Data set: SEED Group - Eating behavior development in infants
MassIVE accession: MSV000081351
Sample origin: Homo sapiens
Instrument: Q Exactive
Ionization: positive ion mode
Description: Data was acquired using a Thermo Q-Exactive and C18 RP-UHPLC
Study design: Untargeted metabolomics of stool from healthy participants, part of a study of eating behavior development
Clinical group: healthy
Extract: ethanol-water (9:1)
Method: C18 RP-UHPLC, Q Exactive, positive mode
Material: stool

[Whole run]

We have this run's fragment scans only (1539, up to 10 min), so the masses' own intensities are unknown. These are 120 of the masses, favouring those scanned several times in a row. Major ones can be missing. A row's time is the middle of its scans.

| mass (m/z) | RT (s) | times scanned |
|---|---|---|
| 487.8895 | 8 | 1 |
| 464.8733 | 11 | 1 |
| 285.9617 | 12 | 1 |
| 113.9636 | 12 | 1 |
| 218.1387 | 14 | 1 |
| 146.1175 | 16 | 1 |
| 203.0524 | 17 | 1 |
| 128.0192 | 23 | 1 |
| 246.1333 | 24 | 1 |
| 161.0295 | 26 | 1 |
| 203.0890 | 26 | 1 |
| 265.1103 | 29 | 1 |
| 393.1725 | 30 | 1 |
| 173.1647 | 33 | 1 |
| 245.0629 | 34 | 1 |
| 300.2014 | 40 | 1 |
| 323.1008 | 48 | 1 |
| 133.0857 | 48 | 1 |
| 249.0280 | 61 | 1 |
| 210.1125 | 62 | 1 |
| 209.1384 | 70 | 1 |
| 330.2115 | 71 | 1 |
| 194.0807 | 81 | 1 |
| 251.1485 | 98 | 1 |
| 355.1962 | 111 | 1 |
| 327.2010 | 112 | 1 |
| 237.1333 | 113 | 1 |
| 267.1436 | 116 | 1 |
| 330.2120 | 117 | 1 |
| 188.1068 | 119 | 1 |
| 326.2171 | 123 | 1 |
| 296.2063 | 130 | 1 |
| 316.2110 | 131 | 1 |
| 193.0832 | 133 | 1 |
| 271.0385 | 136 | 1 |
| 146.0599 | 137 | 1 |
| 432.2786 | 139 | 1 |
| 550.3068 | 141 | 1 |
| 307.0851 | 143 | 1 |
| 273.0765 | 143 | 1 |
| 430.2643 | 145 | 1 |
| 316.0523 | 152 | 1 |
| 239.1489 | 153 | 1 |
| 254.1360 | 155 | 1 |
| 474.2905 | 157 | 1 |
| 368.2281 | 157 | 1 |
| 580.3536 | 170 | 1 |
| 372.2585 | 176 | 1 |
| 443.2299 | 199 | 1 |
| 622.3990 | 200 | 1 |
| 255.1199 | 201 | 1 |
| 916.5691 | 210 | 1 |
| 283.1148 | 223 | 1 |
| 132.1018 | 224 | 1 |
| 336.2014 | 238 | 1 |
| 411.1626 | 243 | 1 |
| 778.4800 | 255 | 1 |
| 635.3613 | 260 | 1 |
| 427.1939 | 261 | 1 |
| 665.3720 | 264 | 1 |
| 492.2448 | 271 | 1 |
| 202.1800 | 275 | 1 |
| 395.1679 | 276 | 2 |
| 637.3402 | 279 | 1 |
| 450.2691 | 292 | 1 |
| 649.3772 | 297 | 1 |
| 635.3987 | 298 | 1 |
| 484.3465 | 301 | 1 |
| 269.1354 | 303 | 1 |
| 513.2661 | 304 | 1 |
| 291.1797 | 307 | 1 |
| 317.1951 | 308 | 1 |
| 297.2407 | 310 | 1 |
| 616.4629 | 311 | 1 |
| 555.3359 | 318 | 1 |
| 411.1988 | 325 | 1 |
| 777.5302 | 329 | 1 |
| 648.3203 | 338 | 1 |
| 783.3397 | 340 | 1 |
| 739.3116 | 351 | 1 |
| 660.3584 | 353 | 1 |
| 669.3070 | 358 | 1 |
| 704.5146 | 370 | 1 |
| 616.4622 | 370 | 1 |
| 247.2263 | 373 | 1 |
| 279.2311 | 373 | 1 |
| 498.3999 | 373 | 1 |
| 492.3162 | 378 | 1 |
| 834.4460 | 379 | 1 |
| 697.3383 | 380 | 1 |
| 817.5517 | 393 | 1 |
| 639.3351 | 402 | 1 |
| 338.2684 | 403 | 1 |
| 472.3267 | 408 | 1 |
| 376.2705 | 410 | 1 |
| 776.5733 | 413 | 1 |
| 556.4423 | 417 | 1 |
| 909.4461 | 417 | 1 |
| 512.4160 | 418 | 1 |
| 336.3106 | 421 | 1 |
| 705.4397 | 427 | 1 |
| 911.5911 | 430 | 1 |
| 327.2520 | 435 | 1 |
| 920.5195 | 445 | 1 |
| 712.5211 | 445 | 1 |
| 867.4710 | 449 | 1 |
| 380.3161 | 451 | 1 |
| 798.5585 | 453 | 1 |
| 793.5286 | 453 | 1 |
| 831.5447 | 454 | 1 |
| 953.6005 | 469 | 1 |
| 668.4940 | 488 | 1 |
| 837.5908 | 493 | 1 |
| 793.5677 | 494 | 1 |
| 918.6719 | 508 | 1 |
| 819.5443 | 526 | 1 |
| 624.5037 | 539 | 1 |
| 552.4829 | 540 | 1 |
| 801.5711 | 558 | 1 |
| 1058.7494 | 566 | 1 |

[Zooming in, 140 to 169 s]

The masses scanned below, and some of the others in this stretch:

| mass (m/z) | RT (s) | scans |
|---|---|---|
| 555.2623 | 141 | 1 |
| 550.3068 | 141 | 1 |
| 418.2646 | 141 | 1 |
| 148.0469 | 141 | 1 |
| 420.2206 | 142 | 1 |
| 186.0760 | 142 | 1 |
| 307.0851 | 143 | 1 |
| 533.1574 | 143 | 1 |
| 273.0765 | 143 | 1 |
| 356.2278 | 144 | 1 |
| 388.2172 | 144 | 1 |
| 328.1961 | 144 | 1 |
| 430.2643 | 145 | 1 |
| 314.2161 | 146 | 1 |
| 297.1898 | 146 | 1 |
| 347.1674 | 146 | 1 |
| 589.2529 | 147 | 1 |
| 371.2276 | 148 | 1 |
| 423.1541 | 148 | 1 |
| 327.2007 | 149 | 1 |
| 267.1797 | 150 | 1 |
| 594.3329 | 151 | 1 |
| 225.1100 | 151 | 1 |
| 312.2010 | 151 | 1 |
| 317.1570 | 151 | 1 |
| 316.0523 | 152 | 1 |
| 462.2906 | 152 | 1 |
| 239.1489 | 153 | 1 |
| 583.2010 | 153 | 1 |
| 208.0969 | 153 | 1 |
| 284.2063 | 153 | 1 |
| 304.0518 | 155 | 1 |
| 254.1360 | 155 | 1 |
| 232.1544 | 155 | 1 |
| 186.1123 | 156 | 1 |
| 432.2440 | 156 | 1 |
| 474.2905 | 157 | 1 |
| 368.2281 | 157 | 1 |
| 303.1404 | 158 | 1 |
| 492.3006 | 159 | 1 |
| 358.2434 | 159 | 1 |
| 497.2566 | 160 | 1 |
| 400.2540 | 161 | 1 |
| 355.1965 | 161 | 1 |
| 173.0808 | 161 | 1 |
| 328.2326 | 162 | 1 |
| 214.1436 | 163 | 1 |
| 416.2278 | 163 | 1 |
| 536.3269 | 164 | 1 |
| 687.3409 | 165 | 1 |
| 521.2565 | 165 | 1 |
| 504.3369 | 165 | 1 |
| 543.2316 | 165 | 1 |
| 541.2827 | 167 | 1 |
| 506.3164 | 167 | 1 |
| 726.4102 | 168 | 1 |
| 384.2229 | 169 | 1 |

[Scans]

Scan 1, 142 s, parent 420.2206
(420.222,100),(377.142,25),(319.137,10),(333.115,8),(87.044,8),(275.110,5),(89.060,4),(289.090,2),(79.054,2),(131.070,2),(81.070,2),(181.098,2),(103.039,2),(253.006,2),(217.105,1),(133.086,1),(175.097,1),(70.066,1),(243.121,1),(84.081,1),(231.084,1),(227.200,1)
Small ions: 103.039 C4H7O3+, 89.060 C4H9O2+, 87.044 C4H7O2+, 81.070 C6H9+, 79.054 C6H7+. Often a marker: 89.060 (polyethylene glycol unit); isomers are possible.

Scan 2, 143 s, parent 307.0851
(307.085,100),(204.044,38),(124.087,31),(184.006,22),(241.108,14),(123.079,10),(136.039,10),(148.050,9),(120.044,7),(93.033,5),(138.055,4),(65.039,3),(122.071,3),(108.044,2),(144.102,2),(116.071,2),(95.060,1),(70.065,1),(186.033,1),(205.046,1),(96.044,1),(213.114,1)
Likely Cc1cc(C)nc(NS(=O)(=O)c2ccc(NC=O)cc2)n1 (C13H14N4O3S, [M+H]+). Class: Benzene and substituted derivatives.
Candidates for C13H14N4O3S [M+H]+, with the chance of each: 73% Cc1cc(C)nc(NS(=O)(=O)c2ccc(NC=O)cc2)n1; 27% other
Peaks: m/z 65.039 C5H5+; m/z 93.033 C6H5O+; m/z 108.044 C6H6NO+; m/z 116.071 C5H10NO2+; m/z 120.044 C7H6NO+ (piece *c1ccc(NC=O)cc1); m/z 122.071 C6H8N3+ (piece *Nc1nc(C)cc(C)n1); m/z 123.079 C6H9N3+•; m/z 124.087 C6H10N3+ (piece *Nc1nc(C)cc(C)n1); m/z 136.039 C7H6NO2+; m/z 138.055 C7H8NO2+; m/z 148.050 C7H6N3O+; m/z 184.006 C7H6NO3S+ (piece *S(=O)(=O)c1ccc(NC=O)cc1); m/z 204.044 C6H10N3O3S+; m/z 241.108 C13H13N4O+ loss of H2O2S; m/z 307.085 C13H15N4O3S+ precursor

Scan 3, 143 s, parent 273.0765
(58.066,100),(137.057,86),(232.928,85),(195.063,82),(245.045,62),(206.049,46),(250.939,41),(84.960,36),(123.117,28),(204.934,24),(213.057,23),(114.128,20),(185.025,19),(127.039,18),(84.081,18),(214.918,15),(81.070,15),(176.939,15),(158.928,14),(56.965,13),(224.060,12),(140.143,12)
Precursor loses C2H4 to 245.045, C2H4O2 to 213.057. Small ions: 84.081 C5H10N+, 58.066 C3H8N+. Often a marker: 84.081 (lysine or pipecolate immonium); isomers are possible.

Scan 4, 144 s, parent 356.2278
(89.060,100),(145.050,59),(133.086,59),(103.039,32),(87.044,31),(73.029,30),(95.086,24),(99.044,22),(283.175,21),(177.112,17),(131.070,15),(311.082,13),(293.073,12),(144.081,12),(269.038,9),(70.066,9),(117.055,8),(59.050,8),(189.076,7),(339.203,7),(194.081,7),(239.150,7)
Likely formula C15H30O8 ([M+NH4]+, ion C15H34NO8+).
Candidates for C15H30O8 [M+NH4]+, with the chance of each: 11% CCOC(=O)CCOCCOCCOCCOCCOCCO; 89% other
Peaks: m/z 59.050 C3H7O+; m/z 73.029 C3H5O2+; m/z 87.044 C4H7O2+; m/z 89.060 C4H9O2+; m/z 95.086 C7H11+; m/z 99.044 C5H7O2+; m/z 103.039 C4H7O3+; m/z 117.055 C5H9O3+; m/z 131.070 C6H11O3+; m/z 145.050 C6H9O4+; m/z 177.112 C8H17O4+; m/z 189.076 C8H13O5+; m/z 194.081 C10H12NO3+; m/z 239.150 C10H23O6+; m/z 283.175 C12H27O7+ loss of C3H7NO; m/z 339.203 C15H31O8+ loss of NH3

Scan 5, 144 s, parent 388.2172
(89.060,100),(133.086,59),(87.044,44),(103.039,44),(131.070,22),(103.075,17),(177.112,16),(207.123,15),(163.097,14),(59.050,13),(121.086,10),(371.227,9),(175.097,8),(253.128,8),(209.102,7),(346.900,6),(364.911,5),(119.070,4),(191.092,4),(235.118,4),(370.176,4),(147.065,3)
Tentative composition C15H34NO10+.
Candidates for C15H30O10 [M+NH4]+, with the chance of each: 11% O=C(O)OCCOCCOCCOCCOCCOCCOCCO; 89% other
Peaks: m/z 59.050 C3H7O+; m/z 87.044 C4H7O2+; m/z 89.060 C4H9O2+; m/z 103.039 C4H7O3+; m/z 103.075 C5H11O2+; m/z 119.070 C5H11O3+; m/z 121.086 C5H13O3+; m/z 131.070 C6H11O3+; m/z 163.097 C7H15O4+; m/z 175.097 C8H15O4+; m/z 177.112 C8H17O4+; m/z 191.092 C8H15O5+; m/z 207.123 C9H19O5+; m/z 209.102 C8H17O6+; m/z 253.128 C10H21O7+

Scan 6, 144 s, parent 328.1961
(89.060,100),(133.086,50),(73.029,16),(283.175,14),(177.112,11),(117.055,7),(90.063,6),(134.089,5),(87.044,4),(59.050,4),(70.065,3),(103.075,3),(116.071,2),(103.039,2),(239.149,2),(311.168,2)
Likely O=COCCOCCOCCOCCOCCOCCO (C13H26O8, [M+NH4]+). Class: Carboxylic acids and derivatives.
Candidates for C13H26O8 [M+NH4]+, with the chance of each: 74% O=COCCOCCOCCOCCOCCOCCO; 26% other
Peaks: m/z 73.029 C3H5O2+; m/z 89.060 C4H9O2+ (piece *CCOCCO); m/z 117.055 C5H9O3+; m/z 177.112 C8H17O4+ (piece *CCOCCOCCOCCO); m/z 283.175 C12H27O7+ loss of CH3NO

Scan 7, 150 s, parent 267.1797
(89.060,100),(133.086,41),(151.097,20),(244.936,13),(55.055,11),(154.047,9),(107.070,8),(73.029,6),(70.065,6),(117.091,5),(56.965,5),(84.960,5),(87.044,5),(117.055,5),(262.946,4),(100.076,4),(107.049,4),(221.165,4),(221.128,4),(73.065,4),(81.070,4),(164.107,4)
Ion formula C12H27O6+; adduct and structure open. Class: Organooxygen compounds.
Peaks: m/z 55.055 C4H7+; m/z 73.029 C3H5O2+; m/z 87.044 C4H7O2+; m/z 89.060 C4H9O2+; m/z 107.049 C7H7O+; m/z 107.070 C4H11O3+; m/z 117.055 C5H9O3+; m/z 117.091 C6H13O2+; m/z 151.097 C6H15O4+

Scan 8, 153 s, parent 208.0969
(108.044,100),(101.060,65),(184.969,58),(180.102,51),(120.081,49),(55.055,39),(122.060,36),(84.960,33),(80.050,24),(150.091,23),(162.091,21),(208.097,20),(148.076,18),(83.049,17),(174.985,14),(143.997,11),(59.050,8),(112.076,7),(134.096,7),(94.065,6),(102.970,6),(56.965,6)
Ion formula C11H14NO3+; adduct and structure open.
Candidates, with the chance of each: 6% 5-[2-formyl-5-(hydroxymethyl)pyrrol-1-yl]pentanoic acid, O=Cc1ccc(CO)n1CCCCC(=O)O as [M+H-H2O]+ (in silico); 6% CC(C)C1C(=O)OCc2ccc(C=O)n21 as [M+H]+; 3% CC(CC(=O)O)Cn1c(C=O)ccc1CO as [M+H-H2O]+ (in silico); 85% other
Peaks: m/z 55.055 C4H7+; m/z 59.050 C3H7O+; m/z 80.050 C5H6N+; m/z 83.049 C5H7O+; m/z 94.065 C6H8N+; m/z 101.060 C5H9O2+; m/z 108.044 C6H6NO+; m/z 112.076 C6H10NO+ loss of C5H4O2; m/z 120.081 C8H10N+ loss of C3H4O3; m/z 122.060 C7H8NO+ loss of C4H6O2; m/z 134.096 C9H12N+ loss of C2H2O3; m/z 148.076 C9H10NO+ loss of C2H4O2; m/z 150.091 C9H12NO+ loss of C2H2O2; m/z 162.091 C10H12NO+ loss of CH2O2; m/z 180.102 C10H14NO2+ loss of CO; m/z 208.097 C11H14NO3+ precursor

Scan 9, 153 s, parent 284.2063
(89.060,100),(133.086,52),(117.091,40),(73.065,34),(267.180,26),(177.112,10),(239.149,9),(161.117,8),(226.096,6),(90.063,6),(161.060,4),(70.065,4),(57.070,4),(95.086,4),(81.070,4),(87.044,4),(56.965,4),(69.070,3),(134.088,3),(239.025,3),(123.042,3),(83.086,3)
[M+NH4]+ of C12H26O6; best candidate, uncertain: 3,6,9,12,15-Pentaoxaheptadecan-1-ol, CCOCCOCCOCCOCCOCCO. Class: Organooxygen compounds.
Candidates for C12H26O6 [M+NH4]+, with the chance of each: 61% 3,6,9,12,15-Pentaoxaheptadecan-1-ol, CCOCCOCCOCCOCCOCCO; 39% other
Peaks: m/z 73.065 C4H9O+; m/z 89.060 C4H9O2+; m/z 117.091 C6H13O2+; m/z 239.149 C10H23O6+ loss of C2H7N; m/z 267.180 C12H27O6+ loss of NH3

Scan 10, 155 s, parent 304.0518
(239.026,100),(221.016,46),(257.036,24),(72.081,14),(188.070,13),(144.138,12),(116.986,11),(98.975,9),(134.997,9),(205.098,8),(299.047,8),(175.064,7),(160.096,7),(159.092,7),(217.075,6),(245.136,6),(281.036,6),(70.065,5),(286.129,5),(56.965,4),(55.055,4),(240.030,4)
Small ions: 72.081 C4H10N+, 70.065 C4H8N+.

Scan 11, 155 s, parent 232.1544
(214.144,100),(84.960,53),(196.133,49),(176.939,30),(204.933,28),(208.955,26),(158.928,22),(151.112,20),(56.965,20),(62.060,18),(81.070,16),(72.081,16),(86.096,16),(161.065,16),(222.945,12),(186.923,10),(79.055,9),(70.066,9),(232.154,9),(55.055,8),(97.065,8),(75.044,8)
Ion formula C11H22NO4+; adduct and structure open.
Peaks: m/z 55.055 C4H7+; m/z 62.060 C2H8NO+; m/z 70.066 C4H8N+; m/z 72.081 C4H10N+; m/z 75.044 C3H7O2+; m/z 79.055 C6H7+; m/z 81.070 C6H9+; m/z 86.096 C5H12N+; m/z 97.065 C6H9O+; m/z 151.112 C10H15O+; m/z 196.133 C11H18NO2+ loss of 2 H2O; m/z 214.144 C11H20NO3+ loss of H2O; m/z 232.154 C11H22NO4+ precursor

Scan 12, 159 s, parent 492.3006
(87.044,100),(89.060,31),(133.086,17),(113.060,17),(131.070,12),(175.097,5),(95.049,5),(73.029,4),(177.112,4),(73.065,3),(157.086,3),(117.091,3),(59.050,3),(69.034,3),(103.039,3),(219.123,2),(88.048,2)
Tentatively OCCOCCOCCOCCOCCOOCCOCCOCCOCCOCCO or a related isomer (C20H42O12, [M+NH4]+). Class: Organooxygen compounds.
Candidates for C20H42O12 [M+NH4]+, with the chance of each: 20% OCCOCCOCCOCCOCCOOCCOCCOCCOCCOCCO; 80% other
Peaks: m/z 73.029 C3H5O2+; m/z 87.044 C4H7O2+; m/z 89.060 C4H9O2+; m/z 95.049 C6H7O+; m/z 113.060 C6H9O2+; m/z 131.070 C6H11O3+; m/z 175.097 C8H15O4+; m/z 177.112 C8H17O4+

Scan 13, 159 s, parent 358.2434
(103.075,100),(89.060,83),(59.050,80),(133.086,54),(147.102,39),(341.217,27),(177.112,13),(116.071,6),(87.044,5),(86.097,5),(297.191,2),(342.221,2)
Likely COCCOCCOCCOCCOCCOCCOCCO (C15H32O8, [M+NH4]+). Class: Organooxygen compounds.
Candidates for C15H32O8 [M+NH4]+, with the chance of each: 79% COCCOCCOCCOCCOCCOCCOCCO; 21% other
Peaks: m/z 59.050 C3H7O+; m/z 87.044 C4H7O2+; m/z 89.060 C4H9O2+; m/z 103.075 C5H11O2+ (piece *CCOCCOC); m/z 147.102 C7H15O3+ (piece *CCOCCOCCOC); m/z 177.112 C8H17O4+; m/z 341.217 C15H33O8+ loss of NH3

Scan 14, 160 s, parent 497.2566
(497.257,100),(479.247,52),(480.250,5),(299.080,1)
Comes out with scan 12, and the two masses fit one molecule, C20H42O12, as [M+NH4]+ there and [M+Na]+ here. Tentatively OCCOCCOCCOCCOCCOOCCOCCOCCOCCOCCO or a related isomer (C20H42O12, [M+Na]+). Class: Organooxygen compounds. Another ion of the same compound would help confirm this.
Peaks: m/z 479.247 C20H40NaO11+ loss of H2O; m/z 497.257 C20H42NaO12+ precursor

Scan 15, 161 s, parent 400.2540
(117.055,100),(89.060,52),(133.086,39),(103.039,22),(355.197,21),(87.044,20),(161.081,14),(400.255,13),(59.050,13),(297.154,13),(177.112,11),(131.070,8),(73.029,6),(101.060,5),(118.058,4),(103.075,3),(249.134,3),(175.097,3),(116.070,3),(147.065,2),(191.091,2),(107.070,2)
Likely formula C17H34O9 ([M+NH4]+, ion C17H38NO9+).
Peaks: m/z 59.050 C3H7O+; m/z 73.029 C3H5O2+; m/z 87.044 C4H7O2+; m/z 89.060 C4H9O2+; m/z 101.060 C5H9O2+; m/z 103.039 C4H7O3+; m/z 117.055 C5H9O3+; m/z 131.070 C6H11O3+; m/z 161.081 C7H13O4+; m/z 177.112 C8H17O4+; m/z 297.154 C12H25O8+; m/z 355.197 C15H31O9+ loss of C2H7N; m/z 400.255 C17H38NO9+ precursor

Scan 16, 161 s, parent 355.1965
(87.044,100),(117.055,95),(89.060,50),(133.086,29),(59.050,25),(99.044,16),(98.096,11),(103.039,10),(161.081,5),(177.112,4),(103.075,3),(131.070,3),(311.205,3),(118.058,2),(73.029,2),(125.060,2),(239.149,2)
Likely formula C15H30O9 ([M+H]+, ion C15H31O9+).
Candidates for C15H30O9 [M+H]+, with the chance of each: 23% O=C(O)CCOCCOCCOCCOCCOCCOCCO; 6% COC(=O)COCCOCCOCCOCCOCCOCCO; 71% other
Peaks: m/z 59.050 C3H7O+; m/z 87.044 C4H7O2+; m/z 89.060 C4H9O2+; m/z 99.044 C5H7O2+; m/z 103.039 C4H7O3+; m/z 117.055 C5H9O3+; m/z 161.081 C7H13O4+

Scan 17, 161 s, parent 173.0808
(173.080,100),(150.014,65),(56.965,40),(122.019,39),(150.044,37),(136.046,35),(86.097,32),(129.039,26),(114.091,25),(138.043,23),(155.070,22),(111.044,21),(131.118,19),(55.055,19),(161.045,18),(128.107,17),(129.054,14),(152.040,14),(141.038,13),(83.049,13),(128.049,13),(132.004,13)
Precursor loses H2O to 155.070, H2O + NH3 to 138.043. Small ions: 128.049 C9H6N+, 111.044 C6H7O2+, 55.055 C4H7+.

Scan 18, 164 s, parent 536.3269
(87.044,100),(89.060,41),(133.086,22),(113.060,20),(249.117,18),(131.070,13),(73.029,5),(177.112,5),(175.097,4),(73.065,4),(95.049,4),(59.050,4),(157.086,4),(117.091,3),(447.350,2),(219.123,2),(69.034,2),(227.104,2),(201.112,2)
Likely formula C22H46O13 ([M+NH4]+, ion C22H50NO13+). Class: Organooxygen compounds.
Peaks: m/z 73.029 C3H5O2+; m/z 73.065 C4H9O+; m/z 87.044 C4H7O2+; m/z 89.060 C4H9O2+; m/z 95.049 C6H7O+; m/z 113.060 C6H9O2+; m/z 131.070 C6H11O3+; m/z 175.097 C8H15O4+; m/z 177.112 C8H17O4+

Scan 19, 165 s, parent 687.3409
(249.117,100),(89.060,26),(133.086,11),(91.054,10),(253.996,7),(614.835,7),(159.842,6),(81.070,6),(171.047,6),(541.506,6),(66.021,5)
Tentative composition C28H56NaO17+. This scan alone may not settle the call. Much of the strong signal is not assigned to this ion.

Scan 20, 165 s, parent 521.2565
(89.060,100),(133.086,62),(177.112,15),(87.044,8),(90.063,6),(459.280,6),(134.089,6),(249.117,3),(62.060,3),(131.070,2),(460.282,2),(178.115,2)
Likely formula C22H42O12 ([M+Na]+, ion C22H42NaO12+). Another ion of the same compound would help confirm this.
Peaks: m/z 87.044 C4H7O2+; m/z 89.060 C4H9O2+; m/z 177.112 C8H17O4+

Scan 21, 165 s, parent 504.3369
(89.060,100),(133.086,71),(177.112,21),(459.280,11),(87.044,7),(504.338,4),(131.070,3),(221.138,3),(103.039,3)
[M+NH4]+ of C22H46O11; best candidate, uncertain: CCOCCOCCOCCOCCOCCOCCOCCOCCOCCOCCO. Class: Organooxygen compounds.
Candidates for C22H46O11 [M+NH4]+, with the chance of each: 64% CCOCCOCCOCCOCCOCCOCCOCCOCCOCCOCCO; 3% OCCOCCOCCOCCOCCCCOCCOCCOCCOCCOCCO; 33% other
Peaks: m/z 87.044 C4H7O2+; m/z 89.060 C4H9O2+; m/z 177.112 C8H17O4+; m/z 459.280 C20H43O11+ loss of C2H7N; m/z 504.338 C22H50NO11+ precursor

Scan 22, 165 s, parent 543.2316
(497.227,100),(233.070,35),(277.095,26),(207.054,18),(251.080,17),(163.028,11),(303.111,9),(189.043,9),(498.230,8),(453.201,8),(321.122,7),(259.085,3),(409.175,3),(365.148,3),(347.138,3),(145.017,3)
Tentative composition C26H36N2NaO9+. Another ion of the same compound would help confirm this.
Peaks: m/z 189.043 C11H6N2Na+; m/z 207.054 C11H8N2NaO+; m/z 277.095 C15H14N2NaO2+; m/z 303.111 C17H16N2NaO2+; m/z 321.122 C17H18N2NaO3+; m/z 497.227 C25H34N2NaO7+ loss of CH2O2

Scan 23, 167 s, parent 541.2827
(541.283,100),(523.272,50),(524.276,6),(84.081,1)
Appears at about the same time as scan 18, and together they fit one molecule, C22H46O13, as [M+NH4]+ there and [M+Na]+ here. So this ion is probably C22H46NaO13+.
Candidates for C22H46O13 [M+Na]+, with the chance of each: 6% OCCOCCOCCOCCOCCOCCOCCOCCOCCOCCOCC(O)O (in silico); 5% OCCOCCOCCOCCOCCOCCOCCOCCOCCOCCOCCOO (in silico); 89% other
Peaks: m/z 523.272 C22H44NaO12+ loss of H2O; m/z 541.283 C22H46NaO13+ precursor

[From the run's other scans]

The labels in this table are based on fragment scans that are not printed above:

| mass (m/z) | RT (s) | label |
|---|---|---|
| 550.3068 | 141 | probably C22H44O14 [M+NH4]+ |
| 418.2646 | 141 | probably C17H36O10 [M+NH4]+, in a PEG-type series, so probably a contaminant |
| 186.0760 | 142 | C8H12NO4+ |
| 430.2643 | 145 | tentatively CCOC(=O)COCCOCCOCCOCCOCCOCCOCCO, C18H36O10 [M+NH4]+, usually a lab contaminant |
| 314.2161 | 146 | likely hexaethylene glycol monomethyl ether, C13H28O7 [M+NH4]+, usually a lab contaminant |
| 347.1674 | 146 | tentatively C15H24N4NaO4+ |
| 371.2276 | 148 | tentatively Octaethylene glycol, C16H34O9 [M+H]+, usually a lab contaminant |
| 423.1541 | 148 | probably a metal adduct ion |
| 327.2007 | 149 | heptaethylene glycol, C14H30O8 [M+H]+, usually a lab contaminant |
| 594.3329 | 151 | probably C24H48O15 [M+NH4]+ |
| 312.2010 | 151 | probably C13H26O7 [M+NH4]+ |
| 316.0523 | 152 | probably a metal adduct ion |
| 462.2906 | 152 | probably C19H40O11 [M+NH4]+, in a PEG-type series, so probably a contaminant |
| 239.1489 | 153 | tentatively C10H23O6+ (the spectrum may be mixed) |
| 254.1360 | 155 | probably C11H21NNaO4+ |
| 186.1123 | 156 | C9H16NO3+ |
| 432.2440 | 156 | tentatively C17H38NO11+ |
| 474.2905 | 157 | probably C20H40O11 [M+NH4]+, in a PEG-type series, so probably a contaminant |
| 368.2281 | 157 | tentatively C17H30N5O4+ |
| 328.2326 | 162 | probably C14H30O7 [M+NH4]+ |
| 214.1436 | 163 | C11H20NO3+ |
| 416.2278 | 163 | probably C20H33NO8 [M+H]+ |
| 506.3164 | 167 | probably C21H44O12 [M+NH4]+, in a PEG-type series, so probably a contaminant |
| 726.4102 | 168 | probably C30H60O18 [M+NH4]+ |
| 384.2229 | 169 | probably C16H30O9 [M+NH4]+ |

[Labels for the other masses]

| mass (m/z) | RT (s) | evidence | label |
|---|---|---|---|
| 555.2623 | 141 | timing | probably [M+Na]+ of the molecule that gives 550.3068 (C22H44O14) |
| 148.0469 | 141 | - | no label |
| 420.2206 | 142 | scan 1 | no label |
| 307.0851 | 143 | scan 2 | likely Cc1cc(C)nc(NS(=O)(=O)c2ccc(NC=O)cc2)n1, C13H14N4O3S [M+H]+ |
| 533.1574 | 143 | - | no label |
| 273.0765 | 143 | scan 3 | no label |
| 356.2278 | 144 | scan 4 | probably C15H30O8 [M+NH4]+ |
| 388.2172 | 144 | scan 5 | tentatively C15H34NO10+ |
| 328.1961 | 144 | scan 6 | likely O=COCCOCCOCCOCCOCCOCCO, C13H26O8 [M+NH4]+, usually a lab contaminant |
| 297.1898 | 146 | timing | probably [M+H]+ of the molecule that gives 314.2161 (likely hexaethylene glycol monomethyl ether), usually a lab contaminant |
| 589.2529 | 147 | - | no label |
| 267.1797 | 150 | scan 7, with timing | probably [M+H]+ of the molecule that gives 284.2063 (tentatively 3,6,9,12,15-Pentaoxaheptadecan-1-ol), usually a lab contaminant |
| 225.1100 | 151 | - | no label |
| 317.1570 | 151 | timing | probably [M+Na]+ of the molecule that gives 312.2010 (C13H26O7) |
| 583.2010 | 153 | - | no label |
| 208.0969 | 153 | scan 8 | C11H14NO3+ |
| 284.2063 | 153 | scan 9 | tentatively 3,6,9,12,15-Pentaoxaheptadecan-1-ol, C12H26O6 [M+NH4]+, usually a lab contaminant |
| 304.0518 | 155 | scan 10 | no label |
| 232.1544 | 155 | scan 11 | C11H22NO4+ |
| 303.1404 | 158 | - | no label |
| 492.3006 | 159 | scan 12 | tentatively OCCOCCOCCOCCOCCOOCCOCCOCCOCCOCCO or an isomer, C20H42O12 [M+NH4]+, usually a lab contaminant |
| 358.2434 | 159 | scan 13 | likely COCCOCCOCCOCCOCCOCCOCCO, C15H32O8 [M+NH4]+, usually a lab contaminant |
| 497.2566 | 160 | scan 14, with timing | probably [M+Na]+ of the molecule that gives 492.3006 (tentatively OCCOCCOCCOCCOCCOOCCOCCOCCOCCOCCO or an isomer), usually a lab contaminant |
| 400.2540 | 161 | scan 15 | probably C17H34O9 [M+NH4]+ |
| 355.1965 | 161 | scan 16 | probably C15H30O9 [M+H]+ |
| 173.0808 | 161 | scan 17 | no label |
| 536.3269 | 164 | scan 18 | probably C22H46O13 [M+NH4]+, in a PEG-type series, so probably a contaminant |
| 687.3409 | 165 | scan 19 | tentatively C28H56NaO17+ (the spectrum may be mixed) |
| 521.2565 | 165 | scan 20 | probably C22H42O12 [M+Na]+ |
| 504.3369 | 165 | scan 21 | tentatively CCOCCOCCOCCOCCOCCOCCOCCOCCOCCOCCO, C22H46O11 [M+NH4]+, usually a lab contaminant |
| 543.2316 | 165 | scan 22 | tentatively C26H36N2NaO9+ |
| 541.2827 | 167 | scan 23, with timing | probably [M+Na]+ of the molecule that gives 536.3269 (C22H46O13), in a PEG-type series, so probably a contaminant |

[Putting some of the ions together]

- At 141 s, 2 masses probably come from one molecule, C22H44O14: 550.3068 [M+NH4]+ and 555.2623 [M+Na]+.
- At 146 s, 2 masses probably come from one molecule, likely hexaethylene glycol monomethyl ether (C13H28O7), usually a lab contaminant: 314.2161 [M+NH4]+ and 297.1898 [M+H]+.
- At 151 s, 2 masses probably come from one molecule, C13H26O7: 312.2010 [M+NH4]+ and 317.1570 [M+Na]+.
- At 153 s, 2 masses probably come from one molecule, tentatively 3,6,9,12,15-Pentaoxaheptadecan-1-ol (C12H26O6), usually a lab contaminant: 284.2063 [M+NH4]+ and 267.1797 [M+H]+.
- At 159 s, 2 masses probably come from one molecule, tentatively OCCOCCOCCOCCOCCOOCCOCCOCCOCCOCCO or an isomer (C20H42O12), usually a lab contaminant: 492.3006 [M+NH4]+ and 497.2566 [M+Na]+.
- At 164 s, 2 masses probably come from one molecule, C22H46O13, in a PEG-type series, so probably a contaminant: 536.3269 [M+NH4]+ and 541.2827 [M+Na]+.